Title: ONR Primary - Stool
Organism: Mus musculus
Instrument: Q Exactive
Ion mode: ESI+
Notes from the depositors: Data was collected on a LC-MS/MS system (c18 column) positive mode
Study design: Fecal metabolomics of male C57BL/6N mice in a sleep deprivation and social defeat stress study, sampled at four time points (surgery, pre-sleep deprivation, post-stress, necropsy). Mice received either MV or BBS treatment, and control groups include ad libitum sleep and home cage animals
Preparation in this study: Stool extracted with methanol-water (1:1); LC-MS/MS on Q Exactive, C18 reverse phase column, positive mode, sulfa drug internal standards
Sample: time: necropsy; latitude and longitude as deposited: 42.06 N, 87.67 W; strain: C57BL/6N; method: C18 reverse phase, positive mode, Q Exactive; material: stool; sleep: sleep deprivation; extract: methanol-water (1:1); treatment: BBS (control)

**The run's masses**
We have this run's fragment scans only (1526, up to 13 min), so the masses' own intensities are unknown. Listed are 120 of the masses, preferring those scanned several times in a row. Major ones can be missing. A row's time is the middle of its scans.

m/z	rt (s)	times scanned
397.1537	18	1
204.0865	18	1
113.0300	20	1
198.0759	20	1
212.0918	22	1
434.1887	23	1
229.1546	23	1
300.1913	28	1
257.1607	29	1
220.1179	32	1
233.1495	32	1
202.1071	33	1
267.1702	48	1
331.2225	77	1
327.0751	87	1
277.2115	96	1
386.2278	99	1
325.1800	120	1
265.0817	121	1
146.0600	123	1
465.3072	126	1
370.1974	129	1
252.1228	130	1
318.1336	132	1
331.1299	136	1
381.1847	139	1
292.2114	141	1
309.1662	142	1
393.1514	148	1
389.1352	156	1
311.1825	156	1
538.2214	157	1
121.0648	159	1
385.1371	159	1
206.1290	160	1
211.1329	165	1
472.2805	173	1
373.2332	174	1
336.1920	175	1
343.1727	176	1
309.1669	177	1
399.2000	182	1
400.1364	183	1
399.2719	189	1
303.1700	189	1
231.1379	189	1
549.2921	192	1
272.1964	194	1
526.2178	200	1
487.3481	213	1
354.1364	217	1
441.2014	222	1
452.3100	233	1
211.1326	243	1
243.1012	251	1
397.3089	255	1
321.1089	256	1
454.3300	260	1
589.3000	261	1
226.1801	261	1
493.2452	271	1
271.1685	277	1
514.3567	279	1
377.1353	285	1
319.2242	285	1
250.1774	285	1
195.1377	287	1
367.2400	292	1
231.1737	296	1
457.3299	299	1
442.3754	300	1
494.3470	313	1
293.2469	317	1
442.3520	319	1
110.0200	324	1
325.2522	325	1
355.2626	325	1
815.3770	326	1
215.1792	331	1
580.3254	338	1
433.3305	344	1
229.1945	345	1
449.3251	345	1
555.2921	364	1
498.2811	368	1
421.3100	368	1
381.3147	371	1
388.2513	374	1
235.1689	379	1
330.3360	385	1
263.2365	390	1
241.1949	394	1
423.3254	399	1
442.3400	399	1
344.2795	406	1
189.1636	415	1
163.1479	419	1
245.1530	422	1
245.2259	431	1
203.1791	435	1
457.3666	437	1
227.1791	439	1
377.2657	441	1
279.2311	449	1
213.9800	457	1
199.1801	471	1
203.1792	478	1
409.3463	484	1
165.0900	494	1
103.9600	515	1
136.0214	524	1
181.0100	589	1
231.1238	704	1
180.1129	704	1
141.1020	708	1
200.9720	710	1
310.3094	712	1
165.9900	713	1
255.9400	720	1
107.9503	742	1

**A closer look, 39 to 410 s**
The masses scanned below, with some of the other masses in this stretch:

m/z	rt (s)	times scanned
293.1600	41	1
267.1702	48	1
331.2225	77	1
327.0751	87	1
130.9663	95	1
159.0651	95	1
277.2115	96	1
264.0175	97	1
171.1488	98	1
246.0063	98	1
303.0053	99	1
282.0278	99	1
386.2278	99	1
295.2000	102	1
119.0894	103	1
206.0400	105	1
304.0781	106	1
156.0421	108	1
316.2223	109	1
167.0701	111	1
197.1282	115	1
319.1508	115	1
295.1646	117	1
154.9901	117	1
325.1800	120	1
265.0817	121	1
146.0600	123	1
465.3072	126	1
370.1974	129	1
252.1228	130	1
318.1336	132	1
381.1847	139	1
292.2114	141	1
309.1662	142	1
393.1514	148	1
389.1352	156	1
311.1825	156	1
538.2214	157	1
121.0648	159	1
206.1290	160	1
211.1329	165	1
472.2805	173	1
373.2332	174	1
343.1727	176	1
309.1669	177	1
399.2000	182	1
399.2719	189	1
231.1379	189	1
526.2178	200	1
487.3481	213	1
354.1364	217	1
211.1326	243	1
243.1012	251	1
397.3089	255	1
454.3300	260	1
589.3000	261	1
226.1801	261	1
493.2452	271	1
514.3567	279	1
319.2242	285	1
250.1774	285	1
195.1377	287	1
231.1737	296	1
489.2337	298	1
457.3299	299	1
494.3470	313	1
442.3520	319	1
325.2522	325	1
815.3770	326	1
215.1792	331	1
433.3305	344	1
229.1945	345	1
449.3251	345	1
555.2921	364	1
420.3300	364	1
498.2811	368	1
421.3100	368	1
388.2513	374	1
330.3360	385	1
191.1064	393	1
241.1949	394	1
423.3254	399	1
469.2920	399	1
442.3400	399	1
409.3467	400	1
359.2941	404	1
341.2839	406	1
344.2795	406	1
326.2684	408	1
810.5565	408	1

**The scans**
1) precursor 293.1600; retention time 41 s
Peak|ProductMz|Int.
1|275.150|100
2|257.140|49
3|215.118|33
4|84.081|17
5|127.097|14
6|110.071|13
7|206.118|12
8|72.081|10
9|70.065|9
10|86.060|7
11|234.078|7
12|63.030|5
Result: Tentative composition C14H21N4O3+. Another ion of the same compound would help confirm this.
Assigned peaks:
  m/z 70.065 C4H8N+
  m/z 72.081 C4H10N+
  m/z 84.081 C5H10N+
  m/z 86.060 C4H8NO+
  m/z 110.071 C5H8N3+ (C9H13NO3 lost)
  m/z 127.097 C5H11N4+ (C9H10O3 lost)
  m/z 206.118 C12H16NO2+ (C2H5N3O lost)
  m/z 215.118 C13H15N2O+ (CH6N2O2 lost)
  m/z 257.140 C14H17N4O+ (2 H2O lost)
  m/z 275.150 C14H19N4O2+ (H2O lost)

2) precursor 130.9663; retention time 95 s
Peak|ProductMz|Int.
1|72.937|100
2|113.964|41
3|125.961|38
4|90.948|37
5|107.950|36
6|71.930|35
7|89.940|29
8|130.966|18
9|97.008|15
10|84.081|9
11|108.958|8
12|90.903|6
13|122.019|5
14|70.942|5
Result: Reads as inorganic or metal-containing ion.

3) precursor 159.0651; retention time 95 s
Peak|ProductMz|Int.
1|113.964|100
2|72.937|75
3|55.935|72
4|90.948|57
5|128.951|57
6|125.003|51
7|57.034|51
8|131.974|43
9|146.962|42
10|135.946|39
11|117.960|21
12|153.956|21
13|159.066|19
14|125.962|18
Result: Tentative composition C7H11O4+. A better scan would help confirm this. Much of the strong signal is not assigned to this ion.

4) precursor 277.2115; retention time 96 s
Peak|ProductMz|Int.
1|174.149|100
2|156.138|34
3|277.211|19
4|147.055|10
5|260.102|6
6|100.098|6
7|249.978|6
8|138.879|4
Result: Formula candidates: C13H29N2O4+ 0.47. Low-mass fragments fit 174.149 C9H20NO2+, 156.138 C9H18NO+.

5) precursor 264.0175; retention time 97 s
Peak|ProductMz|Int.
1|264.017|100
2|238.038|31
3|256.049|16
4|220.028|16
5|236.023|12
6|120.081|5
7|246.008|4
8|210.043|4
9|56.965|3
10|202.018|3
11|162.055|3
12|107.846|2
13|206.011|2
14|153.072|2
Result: Precursor loses H2O to 246.008, CO to 236.023, CO2 to 220.028.

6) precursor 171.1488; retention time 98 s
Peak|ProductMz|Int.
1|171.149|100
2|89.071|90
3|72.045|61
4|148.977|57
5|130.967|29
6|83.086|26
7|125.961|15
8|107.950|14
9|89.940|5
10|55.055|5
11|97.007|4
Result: [M+H]+ of C9H18N2O; best candidate, uncertain: 3-Cyclohexyl-1,1-dimethylurea, CN(C)C(=O)NC1CCCCC1.
Assigned peaks:
  m/z 55.055 C4H7+ (C5H12N2O lost)
  m/z 72.045 C3H6NO+ (C6H13N lost)
  m/z 83.086 C6H11+ (C3H8N2O lost)
  m/z 89.071 C3H9N2O+ (C6H10 lost)
  m/z 171.149 precursor
Chance of each structure for C9H18N2O [M+H]+:
  3-Cyclohexyl-1,1-dimethylurea, CN(C)C(=O)NC1CCCCC1: 0.60
  none of these: 0.40

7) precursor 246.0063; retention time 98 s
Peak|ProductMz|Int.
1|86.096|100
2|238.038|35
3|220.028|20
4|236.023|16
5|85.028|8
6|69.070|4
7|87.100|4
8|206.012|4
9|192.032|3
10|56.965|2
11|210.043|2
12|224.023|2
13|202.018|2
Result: Low-mass fragments fit 85.028 C4H5O2+.

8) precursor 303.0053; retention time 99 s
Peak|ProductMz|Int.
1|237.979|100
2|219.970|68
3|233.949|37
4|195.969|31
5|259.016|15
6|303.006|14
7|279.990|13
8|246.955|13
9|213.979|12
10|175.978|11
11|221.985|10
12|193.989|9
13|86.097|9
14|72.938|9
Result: Reads as inorganic or metal-containing ion.

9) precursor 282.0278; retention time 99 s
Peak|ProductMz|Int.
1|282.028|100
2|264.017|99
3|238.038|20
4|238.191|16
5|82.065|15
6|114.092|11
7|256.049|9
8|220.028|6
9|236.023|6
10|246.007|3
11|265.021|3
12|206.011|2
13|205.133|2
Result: Formula candidates: C8H12NO8S+ 0.79. The first would be C8H11NO8S as [M+H]+. Under C8H12NO8S+: assigned product ions: 264.017 C8H10NO7S+, 238.038 C7H12NO6S+, 236.023 C7H10NO6S+, 220.028 C7H10NO5S+, 114.092 C6H12NO+, 82.065 C5H8N+. Precursor loses H2O to 264.017, CO2 to 238.038.

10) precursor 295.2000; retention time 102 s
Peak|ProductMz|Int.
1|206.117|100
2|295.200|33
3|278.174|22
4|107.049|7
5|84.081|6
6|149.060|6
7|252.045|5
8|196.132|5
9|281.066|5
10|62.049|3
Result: Tentative composition C16H27N2O3+. A better scan would help confirm this.
Assigned peaks:
  m/z 84.081 C5H10N+
  m/z 107.049 C7H7O+ (C9H20N2O2 lost)
  m/z 149.060 C9H9O2+ (C7H18N2O lost)
  m/z 196.132 C11H18NO2+ (C5H9NO lost)
  m/z 206.117 C12H16NO2+ (C4H11NO lost)
  m/z 278.174 C16H24NO3+ (NH3 lost)
  m/z 295.200 precursor

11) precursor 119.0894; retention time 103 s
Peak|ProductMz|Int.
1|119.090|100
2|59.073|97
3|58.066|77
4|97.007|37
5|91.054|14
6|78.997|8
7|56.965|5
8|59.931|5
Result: No annotation.

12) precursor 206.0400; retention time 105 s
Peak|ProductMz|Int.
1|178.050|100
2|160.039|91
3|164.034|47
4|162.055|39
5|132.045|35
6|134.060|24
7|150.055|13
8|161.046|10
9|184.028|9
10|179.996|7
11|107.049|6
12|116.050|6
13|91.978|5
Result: Low-mass fragments fit 116.050 C8H6N+.

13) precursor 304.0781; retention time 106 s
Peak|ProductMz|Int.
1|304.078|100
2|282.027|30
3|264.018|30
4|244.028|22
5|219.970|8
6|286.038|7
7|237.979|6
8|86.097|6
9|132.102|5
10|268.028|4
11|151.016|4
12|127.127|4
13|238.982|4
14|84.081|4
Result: Low-mass fragments fit 132.102 C6H14NO2+, 86.097 C5H12N+, 84.081 C5H10N+.

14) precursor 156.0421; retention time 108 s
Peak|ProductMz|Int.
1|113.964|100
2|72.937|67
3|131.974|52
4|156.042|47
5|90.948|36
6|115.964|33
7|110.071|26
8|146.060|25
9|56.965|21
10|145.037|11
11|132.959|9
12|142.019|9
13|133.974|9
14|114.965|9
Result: No confident match or formula.

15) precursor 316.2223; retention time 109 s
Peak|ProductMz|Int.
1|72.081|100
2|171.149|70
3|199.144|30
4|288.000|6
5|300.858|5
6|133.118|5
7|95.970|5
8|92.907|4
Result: Likely CC(C)C(N)C(=O)NC(C(=O)NC(C(=O)O)C(C)C)C(C)C or a close isomer (C15H29N3O4, [M+H]+). Class: Polypeptides.
Assigned peaks:
  m/z 72.081 C4H10N+
  m/z 171.149 C9H19N2O+ (C6H11NO3 lost)
  m/z 199.144 C10H19N2O2+ (C5H11NO2 lost)

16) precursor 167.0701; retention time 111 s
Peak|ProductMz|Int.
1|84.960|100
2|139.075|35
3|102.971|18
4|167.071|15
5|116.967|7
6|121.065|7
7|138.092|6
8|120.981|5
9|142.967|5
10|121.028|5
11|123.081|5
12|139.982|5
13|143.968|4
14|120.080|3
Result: Tentative composition C9H11O3+. Much of the strong signal is not assigned to this ion.

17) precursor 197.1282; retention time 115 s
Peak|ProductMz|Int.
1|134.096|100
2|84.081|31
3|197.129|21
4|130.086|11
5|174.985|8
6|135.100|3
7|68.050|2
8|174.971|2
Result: [M+H]+ of C10H16N2O2, probably alpha-Amino-1H-pyrrole-1-hexanoic acid, NC(CCCCn1cccc1)C(=O)O. Class: Carboxylic acids and derivatives.
Assigned peaks:
  m/z 84.081 C5H10N+ (C5H7NO2 lost)
  m/z 130.086 C6H12NO2+ (C4H5N lost)
  m/z 134.096 C9H12N+ (CH5NO2 lost)
  m/z 197.129 precursor
Chance of each structure for C10H16N2O2 [M+H]+:
  alpha-Amino-1H-pyrrole-1-hexanoic acid, NC(CCCCn1cccc1)C(=O)O: 0.72
  none of these: 0.28

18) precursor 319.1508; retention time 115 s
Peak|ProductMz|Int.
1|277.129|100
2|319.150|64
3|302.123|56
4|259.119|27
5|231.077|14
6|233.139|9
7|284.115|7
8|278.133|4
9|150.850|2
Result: Tentative composition C14H19N6O3+.
Assigned peaks:
  m/z 231.077 C12H11N2O3+ (C2H8N4 lost)
  m/z 233.139 C12H17N4O+ (C2H2N2O2 lost)
  m/z 259.119 C13H15N4O2+ (CH4N2O lost)
  m/z 277.129 C13H17N4O3+ (CH2N2 lost)
  m/z 284.115 C14H14N5O2+ (H2O + NH3 lost)
  m/z 302.123 C14H16N5O3+ (NH3 lost)
  m/z 319.150 precursor

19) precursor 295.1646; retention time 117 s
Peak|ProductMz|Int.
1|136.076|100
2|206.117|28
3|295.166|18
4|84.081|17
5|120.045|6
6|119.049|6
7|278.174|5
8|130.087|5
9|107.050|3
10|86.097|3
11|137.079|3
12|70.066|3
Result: Likely H-Tyr-Ile-OH, CCC(C)C(NC(=O)C(N)Cc1ccc(O)cc1)C(=O)O or a close isomer (C15H22N2O4, [M+H]+). Class: Carboxylic acids and derivatives.
Assigned peaks:
  m/z 84.081 C5H10N+
  m/z 119.049 C8H7O+ (C7H16N2O3 lost)
  m/z 120.045 C7H6NO+ (C8H17NO3 lost)
  m/z 130.087 C6H12NO2+ (C9H11NO2 lost)
  m/z 136.076 C8H10NO+ (C7H13NO3 lost)
  m/z 206.117 C12H16NO2+ (C3H7NO2 lost)
  m/z 295.166 precursor
Chance of each structure for C15H22N2O4 [M+H]+:
  H-Tyr-Ile-OH, CCC(C)C(NC(=O)C(N)Cc1ccc(O)cc1)C(=O)O: 0.10
  H-Tyr-Leu-OH, CC(C)CC(NC(=O)C(N)Cc1ccc(O)cc1)C(=O)O: 0.09
  none of these: 0.81

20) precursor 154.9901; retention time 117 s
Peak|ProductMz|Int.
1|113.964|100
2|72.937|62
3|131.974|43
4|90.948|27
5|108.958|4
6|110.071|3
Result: Reads as inorganic or metal-containing ion.

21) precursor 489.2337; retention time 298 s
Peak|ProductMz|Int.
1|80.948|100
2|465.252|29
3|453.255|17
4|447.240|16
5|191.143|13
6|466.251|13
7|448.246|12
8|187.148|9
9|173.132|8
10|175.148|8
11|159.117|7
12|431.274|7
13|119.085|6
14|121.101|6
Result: Low-mass fragments fit 173.132 C13H17+, 159.117 C12H15+, 121.101 C9H13+, 119.085 C9H11+.

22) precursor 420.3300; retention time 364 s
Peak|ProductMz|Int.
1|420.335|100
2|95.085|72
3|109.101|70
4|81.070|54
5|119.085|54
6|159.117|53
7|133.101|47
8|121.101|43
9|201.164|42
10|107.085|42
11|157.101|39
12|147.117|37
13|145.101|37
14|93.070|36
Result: Formula candidates: C22H46NO6+ 0.41. Low-mass fragments fit 159.117 C12H15+, 157.101 C12H13+, 147.117 C11H15+, 145.101 C11H13+, 133.101 C10H13+, 121.101 C9H13+, 119.085 C9H11+, 109.101 C8H13+, 107.085 C8H11+, 95.085 C7H11+, 93.070 C7H9+, 81.070 C6H9+.

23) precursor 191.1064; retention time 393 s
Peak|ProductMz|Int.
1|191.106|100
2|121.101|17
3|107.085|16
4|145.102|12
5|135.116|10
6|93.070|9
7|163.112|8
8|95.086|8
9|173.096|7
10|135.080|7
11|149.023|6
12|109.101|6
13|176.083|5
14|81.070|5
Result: Ion C12H15O2+, likely [M+H]+ of C12H14O2; structure open.
Assigned peaks:
  m/z 81.070 C6H9+ (C6H6O2 lost)
  m/z 93.070 C7H9+ (C5H6O2 lost)
  m/z 95.086 C7H11+ (C5H4O2 lost)
  m/z 107.085 C8H11+ (C4H4O2 lost)
  m/z 109.101 C8H13+ (C4H2O2 lost)
  m/z 121.101 C9H13+ (C3H2O2 lost)
  m/z 135.080 C9H11O+ (C3H4O lost)
  m/z 135.116 C10H15+ (C2O2 lost)
  m/z 145.102 C11H13+ (CH2O2 lost)
  m/z 163.112 C11H15O+ (CO lost)
  m/z 173.096 C12H13O+ (H2O lost)
  m/z 176.083 C11H12O2+•
  m/z 191.106 precursor

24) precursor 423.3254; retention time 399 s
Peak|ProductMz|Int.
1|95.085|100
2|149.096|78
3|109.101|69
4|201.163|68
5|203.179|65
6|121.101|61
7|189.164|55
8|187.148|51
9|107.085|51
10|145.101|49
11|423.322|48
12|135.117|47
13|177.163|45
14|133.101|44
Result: Ion formula C29H43O2+; adduct and structure open.
Assigned peaks:
  m/z 95.085 C7H11+
  m/z 107.085 C8H11+
  m/z 109.101 C8H13+
  m/z 121.101 C9H13+
  m/z 133.101 C10H13+
  m/z 135.117 C10H15+
  m/z 145.101 C11H13+
  m/z 149.096 C10H13O+
  m/z 177.163 C13H21+
  m/z 187.148 C14H19+
  m/z 189.164 C14H21+
  m/z 201.163 C15H21+
  m/z 203.179 C15H23+
  m/z 423.322 precursor

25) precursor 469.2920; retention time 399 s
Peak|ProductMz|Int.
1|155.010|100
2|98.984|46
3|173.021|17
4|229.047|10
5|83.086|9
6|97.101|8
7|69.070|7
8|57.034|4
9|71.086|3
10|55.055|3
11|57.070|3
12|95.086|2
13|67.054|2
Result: [M+H]+ of LPG O-16:1, C22H45O8P.
Assigned peaks:
  m/z 69.070 C5H9+
  m/z 83.086 C6H11+
  m/z 97.101 C7H13+
  m/z 98.984 H4O4P+
  m/z 155.010 C3H8O5P+
  m/z 173.021 C3H10O6P+
  m/z 229.047 C6H14O7P+

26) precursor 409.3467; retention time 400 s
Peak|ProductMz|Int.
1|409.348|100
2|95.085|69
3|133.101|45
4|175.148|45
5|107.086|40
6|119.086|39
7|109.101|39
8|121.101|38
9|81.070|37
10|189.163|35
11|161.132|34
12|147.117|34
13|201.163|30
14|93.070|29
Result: Ion formula C29H45O+; adduct and structure open.
Assigned peaks:
  m/z 81.070 C6H9+
  m/z 93.070 C7H9+
  m/z 95.085 C7H11+
  m/z 107.086 C8H11+
  m/z 109.101 C8H13+
  m/z 119.086 C9H11+
  m/z 121.101 C9H13+
  m/z 133.101 C10H13+
  m/z 147.117 C11H15+
  m/z 161.132 C12H17+
  m/z 175.148 C13H19+
  m/z 189.163 C14H21+
  m/z 201.163 C15H21+
  m/z 409.348 precursor

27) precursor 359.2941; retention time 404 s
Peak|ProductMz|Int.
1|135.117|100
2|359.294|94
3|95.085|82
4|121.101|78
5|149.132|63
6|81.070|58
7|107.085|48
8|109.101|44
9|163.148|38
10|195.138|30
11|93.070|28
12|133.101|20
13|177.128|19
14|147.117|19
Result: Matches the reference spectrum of Lithocholic acid. Formula C24H40O3, ion [M+H-H2O]+, structure CC(CCC(=O)O)C1CCC2C3CCC4CC(O)CCC4(C)C3CCC12C. (Lipids and lipid-like molecules / Steroids and steroid derivatives).
Assigned peaks:
  m/z 81.070 C6H9+
  m/z 93.070 C7H9+
  m/z 95.085 C7H11+
  m/z 107.085 C8H11+
  m/z 109.101 C8H13+
  m/z 121.101 C9H13+
  m/z 133.101 C10H13+
  m/z 135.117 C10H15+
  m/z 147.117 C11H15+
  m/z 149.132 C11H17+
  m/z 163.148 C12H19+ (C12H20O2 lost)
  m/z 177.128 C12H17O+ (C12H22O lost)
  m/z 195.138 C12H19O2+ (C12H20 lost)
  m/z 359.294 precursor

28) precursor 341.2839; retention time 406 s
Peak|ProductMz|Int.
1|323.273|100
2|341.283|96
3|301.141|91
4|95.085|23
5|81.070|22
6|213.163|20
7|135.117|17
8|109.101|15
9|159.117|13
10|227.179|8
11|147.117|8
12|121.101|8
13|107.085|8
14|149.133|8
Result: Comes out with scan 27, and together they fit one molecule, C24H40O3, as [M+H-H2O]+ there and [M+H-2H2O]+ here. That would make the ion C24H37O+.
Assigned peaks:
  m/z 81.070 C6H9+
  m/z 95.085 C7H11+
  m/z 107.085 C8H11+
  m/z 109.101 C8H13+
  m/z 121.101 C9H13+
  m/z 135.117 C10H15+
  m/z 147.117 C11H15+ (C13H22O lost)
  m/z 149.133 C11H17+ (C13H20O lost)
  m/z 159.117 C12H15+ (C12H22O lost)
  m/z 213.163 C16H21+ (C8H16O lost)
  m/z 227.179 C17H23+ (C7H14O lost)
  m/z 323.273 C24H35+ (H2O lost)
  m/z 341.283 precursor
Chance of each structure:
  CC(CCC=O)C1CCC2C3CCC4CC(O)CCC4(C)C3=CCC12C as [M+H-H2O]+: 0.04
  CC(=O)CCCC1CCC2C3CC=C4CC(O)CCC4(C)C3CCC12C as [M+H-H2O]+: 0.03
  Lithocholic acid, CC(CCC(=O)O)C1CCC2C3CCC4CC(O)CCC4(C)C3CCC12C as [M+H-2H2O]+: 0.03
  none of these: 0.90

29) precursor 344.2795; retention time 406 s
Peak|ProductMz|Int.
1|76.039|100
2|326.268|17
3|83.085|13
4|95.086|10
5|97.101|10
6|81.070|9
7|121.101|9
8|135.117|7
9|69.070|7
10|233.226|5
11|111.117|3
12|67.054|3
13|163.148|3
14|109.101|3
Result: Ion formula C19H38NO4+; adduct and structure open. Class: Carboxylic acids and derivatives.
Assigned peaks:
  m/z 69.070 C5H9+
  m/z 76.039 C2H6NO2+
  m/z 81.070 C6H9+
  m/z 83.085 C6H11+
  m/z 95.086 C7H11+
  m/z 97.101 C7H13+
  m/z 121.101 C9H13+
  m/z 135.117 C10H15+
  m/z 233.226 C17H29+
  m/z 326.268 C19H36NO3+ (H2O lost)

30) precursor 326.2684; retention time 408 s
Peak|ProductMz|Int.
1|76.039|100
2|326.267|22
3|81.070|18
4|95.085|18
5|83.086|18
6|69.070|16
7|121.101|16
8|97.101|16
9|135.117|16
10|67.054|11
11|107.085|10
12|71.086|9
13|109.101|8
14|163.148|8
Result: Ion formula C19H36NO3+; adduct and structure open. Class: Carboxylic acids and derivatives.
Assigned peaks:
  m/z 67.054 C5H7+
  m/z 69.070 C5H9+
  m/z 71.086 C5H11+
  m/z 76.039 C2H6NO2+
  m/z 81.070 C6H9+
  m/z 83.086 C6H11+
  m/z 95.085 C7H11+
  m/z 97.101 C7H13+
  m/z 107.085 C8H11+
  m/z 109.101 C8H13+
  m/z 121.101 C9H13+
  m/z 135.117 C10H15+ (C9H21NO3 lost)
  m/z 163.148 C12H19+ (C7H17NO3 lost)
  m/z 326.267 precursor

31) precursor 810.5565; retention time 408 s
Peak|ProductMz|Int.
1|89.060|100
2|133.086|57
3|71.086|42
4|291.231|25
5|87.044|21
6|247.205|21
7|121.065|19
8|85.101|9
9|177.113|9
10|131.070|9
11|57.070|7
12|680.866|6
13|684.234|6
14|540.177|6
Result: Ion C41H80NO14+, likely [M+NH4]+ of C41H76O14; structure open. Class: Phenol ethers.
Assigned peaks:
  m/z 57.070 C4H9+
  m/z 71.086 C5H11+
  m/z 85.101 C6H13+
  m/z 87.044 C4H7O2+
  m/z 89.060 C4H9O2+
  m/z 121.065 C8H9O+
  m/z 131.070 C6H11O3+
  m/z 133.086 C6H13O3+
  m/z 177.113 C8H17O4+
  m/z 247.205 C17H27O+
  m/z 291.231 C19H31O2+
Chance of each structure for C41H76O14 [M+NH4]+:
  CCCCCCCCCc1ccc(OCCOCCOCCOCCOCCOCCOCCOCCOCCOCCOCCOCCOCCO)cc1: 0.46
  CCCCCCC(C)(C)c1ccc(OCCOCCOCCOCCOCCOCCOCCOCCOCCOCCOCCOCCOCCO)cc1: 0.07
  CCC(C)CCC(CC)c1ccc(OCCOCCOCCOCCOCCOCCOCCOCCOCCOCCOCCOCCOCCO)cc1: 0.05
  CCCCCC(C)(CC)c1ccc(OCCOCCOCCOCCOCCOCCOCCOCCOCCOCCOCCOCCOCCO)cc1: 0.04
  none of these: 0.38

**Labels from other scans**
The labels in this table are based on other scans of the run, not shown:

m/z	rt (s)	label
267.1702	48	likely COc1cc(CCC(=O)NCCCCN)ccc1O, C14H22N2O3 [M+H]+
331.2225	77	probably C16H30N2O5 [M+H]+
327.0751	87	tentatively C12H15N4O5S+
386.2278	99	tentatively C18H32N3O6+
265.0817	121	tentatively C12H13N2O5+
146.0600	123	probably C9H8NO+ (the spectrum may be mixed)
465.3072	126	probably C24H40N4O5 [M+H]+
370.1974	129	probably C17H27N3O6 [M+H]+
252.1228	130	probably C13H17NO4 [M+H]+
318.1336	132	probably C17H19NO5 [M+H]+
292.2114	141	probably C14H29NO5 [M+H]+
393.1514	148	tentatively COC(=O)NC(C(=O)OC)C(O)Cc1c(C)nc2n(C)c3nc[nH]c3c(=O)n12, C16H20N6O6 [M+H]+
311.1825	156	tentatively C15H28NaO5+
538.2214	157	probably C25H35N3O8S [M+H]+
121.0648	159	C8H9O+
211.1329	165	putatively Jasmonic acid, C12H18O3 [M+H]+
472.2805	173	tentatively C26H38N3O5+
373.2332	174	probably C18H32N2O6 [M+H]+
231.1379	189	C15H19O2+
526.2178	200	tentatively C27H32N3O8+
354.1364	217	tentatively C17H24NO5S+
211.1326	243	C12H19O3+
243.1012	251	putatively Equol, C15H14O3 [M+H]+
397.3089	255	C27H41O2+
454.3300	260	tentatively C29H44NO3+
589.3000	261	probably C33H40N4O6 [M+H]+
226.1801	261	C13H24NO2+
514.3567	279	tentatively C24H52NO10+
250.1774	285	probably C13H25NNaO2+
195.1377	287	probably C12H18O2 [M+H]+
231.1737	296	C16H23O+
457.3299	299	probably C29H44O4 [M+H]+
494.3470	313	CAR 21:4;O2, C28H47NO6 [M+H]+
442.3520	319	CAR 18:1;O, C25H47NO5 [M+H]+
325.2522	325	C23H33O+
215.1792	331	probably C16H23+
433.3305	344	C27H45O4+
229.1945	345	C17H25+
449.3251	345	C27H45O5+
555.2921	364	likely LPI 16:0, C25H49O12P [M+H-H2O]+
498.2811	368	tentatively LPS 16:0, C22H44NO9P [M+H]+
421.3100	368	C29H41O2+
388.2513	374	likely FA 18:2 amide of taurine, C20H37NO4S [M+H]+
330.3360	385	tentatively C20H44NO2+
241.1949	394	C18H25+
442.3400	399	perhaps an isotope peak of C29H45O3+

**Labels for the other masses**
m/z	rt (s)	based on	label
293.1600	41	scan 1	tentatively C14H21N4O3+
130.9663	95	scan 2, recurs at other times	probably an inorganic or metal-containing ion (perhaps background, or a peak's tail)
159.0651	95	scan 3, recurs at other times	tentatively C7H11O4+ (the spectrum may be mixed) (perhaps background, or a peak's tail)
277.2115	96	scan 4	unknown
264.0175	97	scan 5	unknown
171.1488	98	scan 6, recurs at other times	tentatively 3-Cyclohexyl-1,1-dimethylurea, C9H18N2O [M+H]+ (perhaps background, or a peak's tail)
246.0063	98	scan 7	unknown
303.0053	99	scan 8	probably an inorganic or metal-containing ion
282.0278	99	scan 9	unknown
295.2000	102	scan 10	tentatively C16H27N2O3+
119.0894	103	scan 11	unknown
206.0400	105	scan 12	unknown
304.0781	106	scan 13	unknown
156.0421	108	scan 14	unknown
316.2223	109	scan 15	likely CC(C)C(N)C(=O)NC(C(=O)NC(C(=O)O)C(C)C)C(C)C or an isomer, C15H29N3O4 [M+H]+
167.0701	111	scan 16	tentatively C9H11O3+ (the spectrum may be mixed)
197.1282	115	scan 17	likely alpha-Amino-1H-pyrrole-1-hexanoic acid, C10H16N2O2 [M+H]+
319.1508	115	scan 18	tentatively C14H19N6O3+
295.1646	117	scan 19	likely H-Tyr-Ile-OH or an isomer, C15H22N2O4 [M+H]+
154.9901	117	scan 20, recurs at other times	probably an inorganic or metal-containing ion (perhaps background, or a peak's tail)
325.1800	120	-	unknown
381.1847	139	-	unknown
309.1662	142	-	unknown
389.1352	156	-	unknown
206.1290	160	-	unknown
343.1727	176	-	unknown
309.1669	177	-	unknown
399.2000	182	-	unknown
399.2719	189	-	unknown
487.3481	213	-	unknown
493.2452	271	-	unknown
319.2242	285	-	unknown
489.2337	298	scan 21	unknown
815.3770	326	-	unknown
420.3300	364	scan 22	unknown
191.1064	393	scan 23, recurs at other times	probably C12H14O2 [M+H]+ (perhaps background, or a peak's tail)
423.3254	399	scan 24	C29H43O2+
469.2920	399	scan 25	LPG O-16:1, C22H45O8P [M+H]+
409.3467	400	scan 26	C29H45O+
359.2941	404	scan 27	putatively Lithocholic acid, C24H40O3 [M+H-H2O]+
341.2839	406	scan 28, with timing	probably [M+H-2H2O]+ of the molecule that gives 359.2941 (putatively Lithocholic acid)
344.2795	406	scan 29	C19H38NO4+
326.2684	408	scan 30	C19H36NO3+
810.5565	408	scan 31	probably C41H76O14 [M+NH4]+, in a PEG-type series, so probably a contaminant

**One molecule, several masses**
- At 404 s, 2 masses probably come from one molecule, putatively Lithocholic acid (C24H40O3): 359.2941 [M+H-H2O]+ and 341.2839 [M+H-2H2O]+.